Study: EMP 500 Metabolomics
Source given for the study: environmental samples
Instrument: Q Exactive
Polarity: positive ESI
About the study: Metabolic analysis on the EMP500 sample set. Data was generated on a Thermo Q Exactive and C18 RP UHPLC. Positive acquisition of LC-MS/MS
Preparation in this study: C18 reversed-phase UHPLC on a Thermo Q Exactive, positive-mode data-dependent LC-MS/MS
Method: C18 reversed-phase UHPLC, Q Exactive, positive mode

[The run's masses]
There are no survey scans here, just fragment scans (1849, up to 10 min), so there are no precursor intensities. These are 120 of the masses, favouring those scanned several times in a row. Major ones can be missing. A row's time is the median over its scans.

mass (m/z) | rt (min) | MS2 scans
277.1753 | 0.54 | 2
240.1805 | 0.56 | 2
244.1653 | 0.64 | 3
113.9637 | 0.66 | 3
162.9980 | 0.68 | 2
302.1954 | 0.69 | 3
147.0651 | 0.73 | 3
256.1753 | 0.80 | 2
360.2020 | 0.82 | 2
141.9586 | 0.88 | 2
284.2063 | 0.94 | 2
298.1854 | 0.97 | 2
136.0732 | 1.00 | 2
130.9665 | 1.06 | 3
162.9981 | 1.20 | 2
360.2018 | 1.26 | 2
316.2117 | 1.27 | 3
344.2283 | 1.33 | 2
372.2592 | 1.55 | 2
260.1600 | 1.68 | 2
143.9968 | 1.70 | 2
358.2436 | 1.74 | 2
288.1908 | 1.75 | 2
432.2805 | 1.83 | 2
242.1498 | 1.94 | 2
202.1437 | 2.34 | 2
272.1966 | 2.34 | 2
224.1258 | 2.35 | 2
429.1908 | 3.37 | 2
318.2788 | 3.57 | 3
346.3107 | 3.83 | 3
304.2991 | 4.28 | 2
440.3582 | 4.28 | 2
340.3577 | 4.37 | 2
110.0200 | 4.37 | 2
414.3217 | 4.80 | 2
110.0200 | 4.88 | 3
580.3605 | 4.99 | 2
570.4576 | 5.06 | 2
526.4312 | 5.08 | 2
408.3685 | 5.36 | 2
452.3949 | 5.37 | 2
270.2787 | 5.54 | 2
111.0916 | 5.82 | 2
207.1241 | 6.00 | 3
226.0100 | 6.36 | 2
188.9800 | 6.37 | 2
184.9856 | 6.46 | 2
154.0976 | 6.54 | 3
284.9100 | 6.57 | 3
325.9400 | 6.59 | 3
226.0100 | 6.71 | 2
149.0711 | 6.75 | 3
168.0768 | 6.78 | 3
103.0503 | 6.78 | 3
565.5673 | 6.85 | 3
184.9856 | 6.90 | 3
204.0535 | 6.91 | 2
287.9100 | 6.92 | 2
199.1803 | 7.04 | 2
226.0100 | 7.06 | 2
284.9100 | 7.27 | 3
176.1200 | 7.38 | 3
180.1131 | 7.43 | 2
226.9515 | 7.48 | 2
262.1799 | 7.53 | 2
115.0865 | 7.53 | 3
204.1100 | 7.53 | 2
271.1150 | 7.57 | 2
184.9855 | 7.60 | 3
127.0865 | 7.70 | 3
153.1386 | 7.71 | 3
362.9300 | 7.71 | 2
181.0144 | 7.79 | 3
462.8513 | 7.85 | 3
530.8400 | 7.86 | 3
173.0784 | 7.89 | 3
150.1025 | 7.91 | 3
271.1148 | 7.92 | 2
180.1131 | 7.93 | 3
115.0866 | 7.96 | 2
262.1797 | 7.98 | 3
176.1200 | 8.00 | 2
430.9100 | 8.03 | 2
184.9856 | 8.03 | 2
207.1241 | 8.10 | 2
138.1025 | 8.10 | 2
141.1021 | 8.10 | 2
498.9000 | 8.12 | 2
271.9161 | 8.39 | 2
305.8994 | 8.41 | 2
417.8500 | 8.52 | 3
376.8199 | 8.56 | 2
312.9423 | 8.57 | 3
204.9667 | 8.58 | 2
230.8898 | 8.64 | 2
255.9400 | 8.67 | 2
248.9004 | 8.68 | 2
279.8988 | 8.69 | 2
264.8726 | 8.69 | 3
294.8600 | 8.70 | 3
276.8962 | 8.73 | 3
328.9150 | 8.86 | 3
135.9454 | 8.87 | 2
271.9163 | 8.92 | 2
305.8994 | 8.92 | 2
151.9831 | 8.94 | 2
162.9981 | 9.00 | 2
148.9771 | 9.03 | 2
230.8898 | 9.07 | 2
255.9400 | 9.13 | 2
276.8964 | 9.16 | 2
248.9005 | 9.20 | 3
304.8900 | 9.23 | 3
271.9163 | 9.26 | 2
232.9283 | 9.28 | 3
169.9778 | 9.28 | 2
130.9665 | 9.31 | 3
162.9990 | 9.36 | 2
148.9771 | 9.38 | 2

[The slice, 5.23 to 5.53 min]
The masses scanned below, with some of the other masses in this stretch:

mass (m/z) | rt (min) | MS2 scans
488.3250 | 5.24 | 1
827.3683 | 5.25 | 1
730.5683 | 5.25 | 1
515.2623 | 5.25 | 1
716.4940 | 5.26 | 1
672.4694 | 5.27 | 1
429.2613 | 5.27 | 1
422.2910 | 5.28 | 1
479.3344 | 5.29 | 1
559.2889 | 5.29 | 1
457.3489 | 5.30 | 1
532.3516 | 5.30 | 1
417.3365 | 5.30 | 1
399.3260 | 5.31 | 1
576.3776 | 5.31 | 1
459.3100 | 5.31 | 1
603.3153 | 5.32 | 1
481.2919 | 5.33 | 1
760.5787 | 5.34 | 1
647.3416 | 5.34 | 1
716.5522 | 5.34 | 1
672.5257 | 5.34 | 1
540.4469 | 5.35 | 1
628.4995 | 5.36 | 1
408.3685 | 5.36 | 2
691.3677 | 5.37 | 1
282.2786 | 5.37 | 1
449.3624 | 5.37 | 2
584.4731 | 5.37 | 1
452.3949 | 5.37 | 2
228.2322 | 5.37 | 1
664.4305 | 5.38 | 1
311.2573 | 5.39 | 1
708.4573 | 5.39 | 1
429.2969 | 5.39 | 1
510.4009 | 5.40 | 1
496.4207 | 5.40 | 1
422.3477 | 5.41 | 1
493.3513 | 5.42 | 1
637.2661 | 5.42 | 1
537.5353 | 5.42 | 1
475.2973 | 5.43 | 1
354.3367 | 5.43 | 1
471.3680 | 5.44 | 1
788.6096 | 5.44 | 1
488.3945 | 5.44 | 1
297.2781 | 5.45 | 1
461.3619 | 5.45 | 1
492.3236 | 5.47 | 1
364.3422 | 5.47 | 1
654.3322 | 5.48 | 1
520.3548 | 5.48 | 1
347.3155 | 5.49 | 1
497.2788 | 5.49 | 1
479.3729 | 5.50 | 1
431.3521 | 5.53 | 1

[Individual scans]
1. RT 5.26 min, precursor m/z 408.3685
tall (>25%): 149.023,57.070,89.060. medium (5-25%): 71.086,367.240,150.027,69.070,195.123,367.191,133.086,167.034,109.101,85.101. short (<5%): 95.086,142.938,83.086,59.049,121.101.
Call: Likely formula C22H46O5 ([M+NH4]+, ion C22H50NO5+).

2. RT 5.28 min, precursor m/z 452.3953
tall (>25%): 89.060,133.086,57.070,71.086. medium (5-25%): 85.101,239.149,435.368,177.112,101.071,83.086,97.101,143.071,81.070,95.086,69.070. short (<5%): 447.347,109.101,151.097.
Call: Mass differences fit NH3 to 435.368. Fragments: 239.149 C10H23O6+, 85.101 C6H13+, 71.086 C5H11+, 57.070 C4H9+. [M+NH4]+ of C24H50O6; a weak lead is CCCCCCCCCCCCCCOCCOCCOCCOCCOCCO or something close to it. Likely class: Organooxygen compounds.

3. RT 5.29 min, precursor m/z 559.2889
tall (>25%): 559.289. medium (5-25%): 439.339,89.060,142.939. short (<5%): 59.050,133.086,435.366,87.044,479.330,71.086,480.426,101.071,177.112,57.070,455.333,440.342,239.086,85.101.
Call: Low-mass fragments fit 133.086 C6H13O3+, 89.060 C4H9O2+, 87.044 C4H7O2+, 71.086 C5H11+, 59.050 C3H7O+. Formula: undetermined. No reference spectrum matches.

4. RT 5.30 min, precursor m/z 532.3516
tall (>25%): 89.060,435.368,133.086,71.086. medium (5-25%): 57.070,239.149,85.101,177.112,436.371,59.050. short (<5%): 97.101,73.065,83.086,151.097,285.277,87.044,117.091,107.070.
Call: Fragment formulas: 435.368 C24H51O6+, 133.086 C6H13O3+, 89.060 C4H9O2+, 71.086 C5H11+. [M+NH4]+ of C24H50O9S; a weak lead is CCCCCCCCCCCCCCOCCOCCOCCOCCOCCOS(=O)(=O)O or something close to it.

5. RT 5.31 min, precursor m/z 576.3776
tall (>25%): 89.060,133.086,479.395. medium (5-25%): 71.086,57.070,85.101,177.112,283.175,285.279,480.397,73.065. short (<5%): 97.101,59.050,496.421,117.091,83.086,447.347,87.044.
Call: Fragment formulas: 479.395 C26H55O7+, 133.086 C6H13O3+, 89.060 C4H9O2+. [M+NH4]+ of C26H54O10S; a weak lead is CCCCCCCCCCCCCCOCCOCCOCCOCCOCCOCCOS(=O)(=O)O or something close to it. Likely class: Organic sulfuric acids and derivatives.

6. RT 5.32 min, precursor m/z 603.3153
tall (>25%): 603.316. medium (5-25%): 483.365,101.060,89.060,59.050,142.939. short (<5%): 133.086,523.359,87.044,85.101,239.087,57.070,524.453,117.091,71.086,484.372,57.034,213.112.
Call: Comes out with scan 5, and together they fit one molecule, C26H54O10S, as [M+NH4]+ there and [M+2Na-H]+ here. Without that clue: Mass differences fit SO3 to 523.359. Low-mass fragments fit 101.060 C5H9O2+, 89.060 C4H9O2+, 87.044 C4H7O2+, 85.101 C6H13+, 59.050 C3H7O+. Formula: undetermined. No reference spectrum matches.

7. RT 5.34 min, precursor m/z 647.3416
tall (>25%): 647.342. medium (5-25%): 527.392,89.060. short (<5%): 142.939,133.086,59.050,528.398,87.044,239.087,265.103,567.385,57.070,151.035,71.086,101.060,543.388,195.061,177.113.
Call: Low-mass fragments fit 133.086 C6H13O3+, 89.060 C4H9O2+, 87.044 C4H7O2+, 59.050 C3H7O+, 57.070 C4H9+. Formula: undetermined. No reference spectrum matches.

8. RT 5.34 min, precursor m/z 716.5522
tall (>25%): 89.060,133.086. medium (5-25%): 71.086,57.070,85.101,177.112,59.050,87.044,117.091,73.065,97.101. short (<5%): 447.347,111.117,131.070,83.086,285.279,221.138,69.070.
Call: Peaks explained: 133.086 C6H13O3+, 89.060 C4H9O2+, 71.086 C5H11+. [M+NH4]+ of C36H74O12; a weak lead is CCCCCCCCCCCCCCOCCOCCOCCOCCOCCOCCOCCOCCOCCOCCOCCO or something close to it.

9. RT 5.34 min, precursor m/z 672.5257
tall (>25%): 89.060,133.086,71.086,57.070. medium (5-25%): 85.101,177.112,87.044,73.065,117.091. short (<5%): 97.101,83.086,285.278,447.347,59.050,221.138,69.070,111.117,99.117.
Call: Fragments: 133.086 C6H13O3+, 89.060 C4H9O2+, 71.086 C5H11+. [M+NH4]+ of C34H70O11; a weak lead is CCCCCCCCCCCCCCOCCOCCOCCOCCOCCOCCOCCOCCOCCOCCO or something close to it. Likely class: Organooxygen compounds.

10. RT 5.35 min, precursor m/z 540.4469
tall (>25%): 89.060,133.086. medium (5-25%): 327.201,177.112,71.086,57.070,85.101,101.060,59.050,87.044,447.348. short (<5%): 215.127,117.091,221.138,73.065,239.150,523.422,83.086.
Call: Fragment formulas: 327.201 C14H31O8+, 85.101 C6H13+, 71.086 C5H11+, 57.070 C4H9+. [M+NH4]+ of C28H58O8; a weak lead is CCCCCCCCCCCCCCOCCOCCOCCOCCOCCOCCOCCO or something close to it. Likely class: Organooxygen compounds.

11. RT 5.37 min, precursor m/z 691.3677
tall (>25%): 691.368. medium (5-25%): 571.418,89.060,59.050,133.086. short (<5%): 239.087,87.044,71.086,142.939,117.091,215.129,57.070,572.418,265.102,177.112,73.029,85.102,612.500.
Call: Low-mass fragments fit 133.086 C6H13O3+, 89.060 C4H9O2+, 87.044 C4H7O2+, 71.086 C5H11+, 59.050 C3H7O+. Formula: undetermined. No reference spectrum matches.

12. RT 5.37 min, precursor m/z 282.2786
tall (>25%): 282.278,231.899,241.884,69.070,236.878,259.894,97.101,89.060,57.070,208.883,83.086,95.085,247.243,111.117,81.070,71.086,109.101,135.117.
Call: Mass differences fit H2O + NH3 to 247.243. Assigned ions: 97.101 C7H13+, 69.070 C5H9+. Best ion formula, uncertain: C18H36NO+.

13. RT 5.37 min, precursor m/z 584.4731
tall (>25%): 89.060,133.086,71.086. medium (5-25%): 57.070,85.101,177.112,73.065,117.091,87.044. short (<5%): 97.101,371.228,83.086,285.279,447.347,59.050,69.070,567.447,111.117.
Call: Peaks explained: 133.086 C6H13O3+, 89.060 C4H9O2+. [M+NH4]+ of C30H62O9; a weak lead is CCCCCCCCCCCCCCOCCOCCOCCOCCOCCOCCOCCOCCO or something close to it. Likely class: Organooxygen compounds.

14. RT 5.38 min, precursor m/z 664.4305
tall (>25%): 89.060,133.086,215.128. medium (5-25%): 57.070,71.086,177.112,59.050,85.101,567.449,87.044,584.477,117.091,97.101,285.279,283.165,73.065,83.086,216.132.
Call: Assigned ions: 133.086 C6H13O3+, 89.060 C4H9O2+. Likely formula C30H62O12S ([M+NH4]+, ion C30H66NO12S+).
Ranked candidates for C30H62O12S [M+NH4]+: CCCCCCCCCCCCCCOCCOCCOCCOCCOCCOCCOCCOCCOS(=O)(=O)O (44%) | something else (56%)

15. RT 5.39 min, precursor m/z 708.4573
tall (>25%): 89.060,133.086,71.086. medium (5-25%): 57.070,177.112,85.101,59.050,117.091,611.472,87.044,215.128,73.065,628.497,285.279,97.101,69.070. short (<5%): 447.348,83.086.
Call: Fragments: 133.086 C6H13O3+, 89.060 C4H9O2+, 71.086 C5H11+. [M+NH4]+ of C32H66O13S; a weak lead is CCCCCCCCCCCCCCOCCOCCOCCOCCOCCOCCOCCOCCOCCOS(=O)(=O)O or something close to it. Likely class: Organic sulfuric acids and derivatives.

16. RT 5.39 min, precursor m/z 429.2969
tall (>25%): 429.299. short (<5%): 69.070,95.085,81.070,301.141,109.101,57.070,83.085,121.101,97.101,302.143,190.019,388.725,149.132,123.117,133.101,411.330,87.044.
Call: Appears at about the same time as scan 1, and together they fit one molecule, C22H46O5, as [M+NH4]+ there and [M+K]+ here. Going by this scan only: Best ion formula, uncertain: C25H42NaO4+. This ion alone may not settle the call.

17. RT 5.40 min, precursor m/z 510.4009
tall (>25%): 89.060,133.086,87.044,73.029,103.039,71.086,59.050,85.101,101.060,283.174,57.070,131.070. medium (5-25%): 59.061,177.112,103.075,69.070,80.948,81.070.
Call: Fragment formulas: 133.086 C6H13O3+, 89.060 C4H9O2+. Best ion formula, uncertain: C26H56NO8+.

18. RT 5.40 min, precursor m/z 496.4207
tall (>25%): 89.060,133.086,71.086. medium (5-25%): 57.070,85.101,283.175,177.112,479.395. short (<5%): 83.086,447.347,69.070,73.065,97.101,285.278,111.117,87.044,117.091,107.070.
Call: Assigned product ions: 479.395 C26H55O7+, 283.175 C12H27O7+, 85.101 C6H13+, 83.086 C6H11+, 71.086 C5H11+, 57.070 C4H9+. [M+NH4]+ of C26H54O7; a weak lead is 3,6,9,12,15,18-Hexaoxadotriacontan-1-ol, CCCCCCCCCCCCCCOCCOCCOCCOCCOCCOCCO or something close to it. Likely class: Organooxygen compounds.

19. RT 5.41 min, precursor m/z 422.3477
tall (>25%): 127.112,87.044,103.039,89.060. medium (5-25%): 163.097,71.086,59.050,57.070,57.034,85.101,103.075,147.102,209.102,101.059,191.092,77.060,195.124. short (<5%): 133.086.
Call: Likely formula C22H44O6 ([M+NH4]+, ion C22H48NO6+).

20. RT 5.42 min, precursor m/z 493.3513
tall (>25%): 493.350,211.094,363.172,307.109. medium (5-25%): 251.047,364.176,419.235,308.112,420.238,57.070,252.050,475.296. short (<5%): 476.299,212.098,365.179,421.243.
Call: Best ion formula, uncertain: C27H50NaO6+. This scan alone may not settle the call.

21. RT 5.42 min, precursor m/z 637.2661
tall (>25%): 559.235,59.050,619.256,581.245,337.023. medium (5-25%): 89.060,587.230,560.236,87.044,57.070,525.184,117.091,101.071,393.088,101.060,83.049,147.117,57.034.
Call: Mass differences fit H2O to 619.256. Fragments: 619.256 C36H35N4O6+, 587.230 C35H31N4O5+, 559.235 C34H31N4O4+, 87.044 C4H7O2+, 59.050 C3H7O+, 57.070 C4H9+. Best ion formula, uncertain: C36H37N4O7+.

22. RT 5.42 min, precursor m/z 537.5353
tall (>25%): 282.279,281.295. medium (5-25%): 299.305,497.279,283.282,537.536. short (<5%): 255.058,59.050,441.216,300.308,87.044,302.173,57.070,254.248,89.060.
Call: Fragments: 299.305 C18H39N2O+, 282.279 C18H36NO+, 281.295 C18H37N2+, 59.050 C3H7O+. [M+H]+ of C34H68N2O2; a weak lead is N-[2-(hexadecanoylamino)ethyl]hexadecanamide, CCCCCCCCCCCCCCCC(=O)NCCNC(=O)CCCCCCCCCCCCCCC or something close to it. Likely class: Fatty Acyls.

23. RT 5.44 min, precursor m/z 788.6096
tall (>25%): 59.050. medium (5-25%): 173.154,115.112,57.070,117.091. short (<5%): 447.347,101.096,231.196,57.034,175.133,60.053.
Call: Fragments: 173.154 C10H21O2+, 115.112 C7H15O+, 59.050 C3H7O+. Likely formula C40H82O13 ([M+NH4]+, ion C40H86NO13+).
Ranked candidates for C40H82O13 [M+NH4]+: CCCCOCC(C)OCC(C)OCC(C)OCC(C)OCC(C)OCC(C)OCC(C)OCC(C)OCC(C)OCC(C)OCC(C)OCC(C)O (40%) | CCCCOC(C)COC(C)COC(C)COC(C)COC(C)COC(C)COC(C)COC(C)COC(C)COC(C)COC(C)COC(C)CO (26%) | something else (34%)

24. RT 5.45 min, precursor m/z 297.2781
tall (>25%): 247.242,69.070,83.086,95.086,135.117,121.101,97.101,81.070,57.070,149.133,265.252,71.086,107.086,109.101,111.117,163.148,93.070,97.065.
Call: Mass differences fit CH4O to 265.252. Assigned product ions: 247.242 C18H31+, 135.117 C10H15+, 121.101 C9H13+, 95.086 C7H11+, 83.086 C6H11+, 69.070 C5H9+. Tentatively the lipid FA 18:1 methyl ester (C19H36O2, [M+H]+).

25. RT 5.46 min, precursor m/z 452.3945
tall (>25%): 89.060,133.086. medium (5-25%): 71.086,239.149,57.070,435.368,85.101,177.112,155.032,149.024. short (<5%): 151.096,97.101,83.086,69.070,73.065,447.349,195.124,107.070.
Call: Mass differences fit NH3 to 435.368. Assigned ions: 435.368 C24H51O6+, 239.149 C10H23O6+, 151.096 C6H15O4+, 85.101 C6H13+, 71.086 C5H11+, 57.070 C4H9+. [M+NH4]+ of C24H50O6; a weak lead is CCCCCCCCCCCCCCOCCOCCOCCOCCOCCO or something close to it. Likely class: Organooxygen compounds.

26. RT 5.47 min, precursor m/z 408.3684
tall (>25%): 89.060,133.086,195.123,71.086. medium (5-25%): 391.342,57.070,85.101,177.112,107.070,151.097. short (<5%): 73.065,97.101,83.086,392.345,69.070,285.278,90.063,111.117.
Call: Mass differences fit NH3 to 391.342. Assigned product ions: 195.123 C8H19O5+, 71.086 C5H11+. [M+NH4]+ of C22H46O5; a weak lead is 2-[2-[2-(2-tetradecoxyethoxy)ethoxy]ethoxy]ethanol, CCCCCCCCCCCCCCOCCOCCOCCOCCO or something close to it. Likely class: Organooxygen compounds.

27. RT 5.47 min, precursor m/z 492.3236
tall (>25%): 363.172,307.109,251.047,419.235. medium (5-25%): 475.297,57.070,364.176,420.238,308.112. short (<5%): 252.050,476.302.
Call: Mass differences fit NH3 to 475.297. Peaks explained: 363.172 C20H28O4P+, 307.109 C16H20O4P+. [M+NH4]+ of C28H43O4P; best candidate, uncertain: bis(2,4-ditert-butylphenyl) hydrogen phosphate, CC(C)(C)c1ccc(OP(=O)(O)Oc2ccc(C(C)(C)C)cc2C(C)(C)C)c(C(C)(C)C)c1. Likely class: Organic phosphoric acids and derivatives.
Ranked candidates for C28H43O4P [M+NH4]+: bis(2,4-ditert-butylphenyl) hydrogen phosphate, CC(C)(C)c1ccc(OP(=O)(O)Oc2ccc(C(C)(C)C)cc2C(C)(C)C)c(C(C)(C)C)c1 (64%) | bis(2,6-ditert-butylphenyl) hydrogen phosphate, CC(C)(C)c1cccc(C(C)(C)C)c1OP(=O)(O)Oc1c(C(C)(C)C)cccc1C(C)(C)C (4%) | bis(3,5-ditert-butylphenyl) hydrogen phosphate, CC(C)(C)c1cc(OP(=O)(O)Oc2cc(C(C)(C)C)cc(C(C)(C)C)c2)cc(C(C)(C)C)c1 (3%) | something else (29%)

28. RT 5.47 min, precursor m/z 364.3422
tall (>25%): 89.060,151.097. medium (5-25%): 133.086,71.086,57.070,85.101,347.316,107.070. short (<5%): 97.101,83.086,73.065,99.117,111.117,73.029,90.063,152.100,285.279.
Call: Mass differences fit NH3 to 347.316. Peaks explained: 151.097 C6H15O4+, 71.086 C5H11+, 57.070 C4H9+. [M+NH4]+ of C20H42O4; a weak lead is 2-[2-(2-tetradecoxyethoxy)ethoxy]ethanol, CCCCCCCCCCCCCCOCCOCCOCCO or something close to it. Likely class: Organooxygen compounds.

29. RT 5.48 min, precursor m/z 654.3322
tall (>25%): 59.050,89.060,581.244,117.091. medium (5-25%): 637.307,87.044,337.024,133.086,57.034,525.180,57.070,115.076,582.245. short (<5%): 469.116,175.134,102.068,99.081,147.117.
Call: Mass differences fit NH3 to 637.307. [M+NH4]+ of C33H50O8P2; best candidate, uncertain: CC(C)(C)c1ccc(OP2(=O)OCC3(CO2)COP(=O)(Oc2ccc(C(C)(C)C)cc2C(C)(C)C)OC3)c(C(C)(C)C)c1. This scan alone may not settle the call.
Ranked candidates for C33H50O8P2 [M+NH4]+: CC(C)(C)c1ccc(OP2(=O)OCC3(CO2)COP(=O)(Oc2ccc(C(C)(C)C)cc2C(C)(C)C)OC3)c(C(C)(C)C)c1 (60%) | something else (40%)

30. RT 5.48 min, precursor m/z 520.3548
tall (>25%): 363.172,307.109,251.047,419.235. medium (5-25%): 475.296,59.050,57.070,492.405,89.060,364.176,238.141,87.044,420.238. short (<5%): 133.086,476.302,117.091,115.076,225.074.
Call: Mass differences fit C2H7N to 475.296. Assigned product ions: 419.235 C24H36O4P+, 363.172 C20H28O4P+, 307.109 C16H20O4P+, 251.047 C12H12O4P+. [M+NH4]+ of C30H47O4P; best candidate, uncertain: bis(2,4-ditert-butylphenyl) ethyl phosphate, CCOP(=O)(Oc1ccc(C(C)(C)C)cc1C(C)(C)C)Oc1ccc(C(C)(C)C)cc1C(C)(C)C.
Ranked candidates for C30H47O4P [M+NH4]+: bis(2,4-ditert-butylphenyl) ethyl phosphate, CCOP(=O)(Oc1ccc(C(C)(C)C)cc1C(C)(C)C)Oc1ccc(C(C)(C)C)cc1C(C)(C)C (64%) | something else (36%)

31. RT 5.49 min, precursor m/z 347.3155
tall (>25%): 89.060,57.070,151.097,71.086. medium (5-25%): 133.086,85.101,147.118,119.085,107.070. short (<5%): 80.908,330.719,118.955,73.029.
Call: Appears at about the same time as scan 28, and together they fit one molecule, C20H42O4, as [M+NH4]+ there and [M+H]+ here. Fragment formulas: 151.097 C6H15O4+, 147.118 C11H15+, 119.085 C9H11+, 85.101 C6H13+, 71.086 C5H11+, 57.070 C4H9+. [M+H]+ of C20H42O4; probably 2-[2-(2-tetradecoxyethoxy)ethoxy]ethanol, CCCCCCCCCCCCCCOCCOCCOCCO or a near isomer. Likely class: Organooxygen compounds.

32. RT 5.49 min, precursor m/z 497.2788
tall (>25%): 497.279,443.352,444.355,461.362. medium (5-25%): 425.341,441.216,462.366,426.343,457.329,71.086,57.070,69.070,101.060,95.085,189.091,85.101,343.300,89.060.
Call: Appears at about the same time as scan 27, and together they fit one molecule, C28H43O4P, as [M+NH4]+ there and [M+Na]+ here. Going by this scan only: Mass differences fit C4H8 to 441.216. Best ion formula, uncertain: C24H41N4O5S+. This scan alone may not settle the call. Much of the strong signal is not assigned to this ion.

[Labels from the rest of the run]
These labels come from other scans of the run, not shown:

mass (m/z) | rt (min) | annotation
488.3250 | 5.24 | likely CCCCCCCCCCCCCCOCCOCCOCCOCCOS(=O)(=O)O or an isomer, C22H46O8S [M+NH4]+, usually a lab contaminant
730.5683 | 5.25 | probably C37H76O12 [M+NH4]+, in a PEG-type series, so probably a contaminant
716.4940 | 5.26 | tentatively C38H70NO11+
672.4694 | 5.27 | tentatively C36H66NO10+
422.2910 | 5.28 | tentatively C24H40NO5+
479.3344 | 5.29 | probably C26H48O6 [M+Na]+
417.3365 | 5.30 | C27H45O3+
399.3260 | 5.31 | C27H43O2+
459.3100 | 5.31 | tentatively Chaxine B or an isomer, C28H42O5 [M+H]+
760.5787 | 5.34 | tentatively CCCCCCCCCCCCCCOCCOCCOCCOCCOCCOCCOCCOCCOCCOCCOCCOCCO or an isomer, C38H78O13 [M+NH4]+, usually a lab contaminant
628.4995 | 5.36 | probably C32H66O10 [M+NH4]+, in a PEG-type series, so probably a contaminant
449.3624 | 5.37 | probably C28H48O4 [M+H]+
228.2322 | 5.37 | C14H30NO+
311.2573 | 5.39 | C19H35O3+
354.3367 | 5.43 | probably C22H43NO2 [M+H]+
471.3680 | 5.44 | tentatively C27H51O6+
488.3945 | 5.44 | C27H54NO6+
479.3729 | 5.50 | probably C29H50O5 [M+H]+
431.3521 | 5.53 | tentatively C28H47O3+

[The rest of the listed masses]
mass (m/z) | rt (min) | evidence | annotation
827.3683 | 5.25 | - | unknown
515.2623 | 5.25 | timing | probably [M+2Na-H]+ of the molecule that gives 488.3250 (likely CCCCCCCCCCCCCCOCCOCCOCCOCCOS(=O)(=O)O or an isomer), usually a lab contaminant
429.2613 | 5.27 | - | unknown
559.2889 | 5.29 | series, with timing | probably [M+2Na-H]+ of the molecule that gives 532.3516 (tentatively CCCCCCCCCCCCCCOCCOCCOCCOCCOCCOS(=O)(=O)O or an isomer), usually a lab contaminant
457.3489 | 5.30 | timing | probably [M+Na]+ of the molecule that gives 452.3949 (tentatively CCCCCCCCCCCCCCOCCOCCOCCOCCOCCO or an isomer), usually a lab contaminant
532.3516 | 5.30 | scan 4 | tentatively CCCCCCCCCCCCCCOCCOCCOCCOCCOCCOS(=O)(=O)O or an isomer, C24H50O9S [M+NH4]+, usually a lab contaminant
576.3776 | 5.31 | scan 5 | tentatively CCCCCCCCCCCCCCOCCOCCOCCOCCOCCOCCOS(=O)(=O)O or an isomer, C26H54O10S [M+NH4]+, usually a lab contaminant
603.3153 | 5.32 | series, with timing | probably [M+2Na-H]+ of the molecule that gives 576.3776 (tentatively CCCCCCCCCCCCCCOCCOCCOCCOCCOCCOCCOS(=O)(=O)O or an isomer), usually a lab contaminant
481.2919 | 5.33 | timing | probably [M+Na]+ of the molecule that gives 459.3100 (tentatively Chaxine B or an isomer)
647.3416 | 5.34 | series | likely a PEG-type polymer or detergent, in a series 44.026 Da apart in neutral mass
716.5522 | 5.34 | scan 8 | tentatively CCCCCCCCCCCCCCOCCOCCOCCOCCOCCOCCOCCOCCOCCOCCOCCO or an isomer, C36H74O12 [M+NH4]+, usually a lab contaminant
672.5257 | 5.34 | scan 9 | tentatively CCCCCCCCCCCCCCOCCOCCOCCOCCOCCOCCOCCOCCOCCOCCO or an isomer, C34H70O11 [M+NH4]+, usually a lab contaminant
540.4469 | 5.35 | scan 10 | tentatively CCCCCCCCCCCCCCOCCOCCOCCOCCOCCOCCOCCO or an isomer, C28H58O8 [M+NH4]+, usually a lab contaminant
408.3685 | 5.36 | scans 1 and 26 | tentatively 2-[2-[2-(2-tetradecoxyethoxy)ethoxy]ethoxy]ethanol or an isomer, C22H46O5 [M+NH4]+, usually a lab contaminant
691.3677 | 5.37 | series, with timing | probably [M+2Na-H]+ of the molecule that gives 664.4305 (C30H62O12S)
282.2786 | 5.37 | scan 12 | tentatively C18H36NO+
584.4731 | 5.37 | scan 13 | tentatively CCCCCCCCCCCCCCOCCOCCOCCOCCOCCOCCOCCOCCO or an isomer, C30H62O9 [M+NH4]+, usually a lab contaminant
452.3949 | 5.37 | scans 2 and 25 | tentatively CCCCCCCCCCCCCCOCCOCCOCCOCCOCCO or an isomer, C24H50O6 [M+NH4]+, usually a lab contaminant
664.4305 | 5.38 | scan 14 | probably C30H62O12S [M+NH4]+
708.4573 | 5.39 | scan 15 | tentatively CCCCCCCCCCCCCCOCCOCCOCCOCCOCCOCCOCCOCCOCCOS(=O)(=O)O or an isomer, C32H66O13S [M+NH4]+, usually a lab contaminant
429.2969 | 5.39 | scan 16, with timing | tentatively C25H42NaO4+, though it may just be [M+K]+ of the molecule that gives 408.3685 (C22H46O5), usually a lab contaminant
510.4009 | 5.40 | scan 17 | tentatively C26H56NO8+
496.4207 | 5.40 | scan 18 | tentatively 3,6,9,12,15,18-Hexaoxadotriacontan-1-ol or an isomer, C26H54O7 [M+NH4]+, usually a lab contaminant
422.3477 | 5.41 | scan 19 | probably C22H44O6 [M+NH4]+
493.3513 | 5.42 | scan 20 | tentatively C27H50NaO6+
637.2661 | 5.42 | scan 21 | tentatively C36H37N4O7+
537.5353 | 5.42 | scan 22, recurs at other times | tentatively N-[2-(hexadecanoylamino)ethyl]hexadecanamide or an isomer, C34H68N2O2 [M+H]+, usually a lab contaminant (perhaps background, or a peak's tail)
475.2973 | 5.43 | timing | probably [M+H]+ of the molecule that gives 492.3236 (C28H43O4P), usually a lab contaminant
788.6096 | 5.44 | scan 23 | probably C40H82O13 [M+NH4]+
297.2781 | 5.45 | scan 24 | tentatively FA 18:1 methyl ester, C19H36O2 [M+H]+
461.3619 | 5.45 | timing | probably [M+H-H2O]+ of the molecule that gives 479.3729 (C29H50O5)
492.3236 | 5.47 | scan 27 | tentatively bis(2,4-ditert-butylphenyl) hydrogen phosphate, C28H43O4P [M+NH4]+, usually a lab contaminant
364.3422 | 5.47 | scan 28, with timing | probably [M+NH4]+ of the molecule that gives 347.3155 (likely 2-[2-(2-tetradecoxyethoxy)ethoxy]ethanol or an isomer), usually a lab contaminant
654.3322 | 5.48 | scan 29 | tentatively CC(C)(C)c1ccc(OP2(=O)OCC3(CO2)COP(=O)(Oc2ccc(C(C)(C)C)cc2C(C)(C)C)OC3)c(C(C)(C)C)c1, C33H50O8P2 [M+NH4]+, usually a lab contaminant
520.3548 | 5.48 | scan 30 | tentatively bis(2,4-ditert-butylphenyl) ethyl phosphate, C30H47O4P [M+NH4]+, usually a lab contaminant
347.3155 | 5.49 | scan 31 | likely 2-[2-(2-tetradecoxyethoxy)ethoxy]ethanol or an isomer, C20H42O4 [M+H]+, usually a lab contaminant
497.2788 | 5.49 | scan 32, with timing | tentatively C24H41N4O5S+ (the spectrum may be mixed), though it may just be [M+Na]+ of the molecule that gives 492.3236 (C28H43O4P), usually a lab contaminant

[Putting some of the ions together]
- At 5.24 min, 2 masses probably come from one molecule, likely CCCCCCCCCCCCCCOCCOCCOCCOCCOS(=O)(=O)O or an isomer (C22H46O8S), usually a lab contaminant: 488.3250 [M+NH4]+ and 515.2623 [M+2Na-H]+.
- At 5.30 min, 2 masses probably come from one molecule, tentatively CCCCCCCCCCCCCCOCCOCCOCCOCCOCCOS(=O)(=O)O or an isomer (C24H50O9S), usually a lab contaminant: 532.3516 [M+NH4]+ and 559.2889 [M+2Na-H]+.
- At 5.31 min, 2 masses probably come from one molecule, tentatively CCCCCCCCCCCCCCOCCOCCOCCOCCOCCOCCOS(=O)(=O)O or an isomer (C26H54O10S), usually a lab contaminant: 576.3776 [M+NH4]+ and 603.3153 [M+2Na-H]+.
- At 5.31 min, 2 masses probably come from one molecule, tentatively Chaxine B or an isomer (C28H42O5): 459.3100 [M+H]+ and 481.2919 [M+Na]+.
- At 5.37 min, 2 masses probably come from one molecule, tentatively CCCCCCCCCCCCCCOCCOCCOCCOCCOCCO or an isomer (C24H50O6), usually a lab contaminant: 452.3949 [M+NH4]+ and 457.3489 [M+Na]+.
- At 5.38 min, 2 masses probably come from one molecule, C30H62O12S: 664.4305 [M+NH4]+ and 691.3677 [M+2Na-H]+.
- At 5.47 min, 2 masses probably come from one molecule, tentatively bis(2,4-ditert-butylphenyl) hydrogen phosphate (C28H43O4P), usually a lab contaminant: 492.3236 [M+NH4]+ and 475.2973 [M+H]+.
- At 5.49 min, 2 masses probably come from one molecule, likely 2-[2-(2-tetradecoxyethoxy)ethoxy]ethanol or an isomer (C20H42O4), usually a lab contaminant: 347.3155 [M+H]+ and 364.3422 [M+NH4]+.
- At 5.50 min, 2 masses probably come from one molecule, C29H50O5: 479.3729 [M+H]+ and 461.3619 [M+H-H2O]+.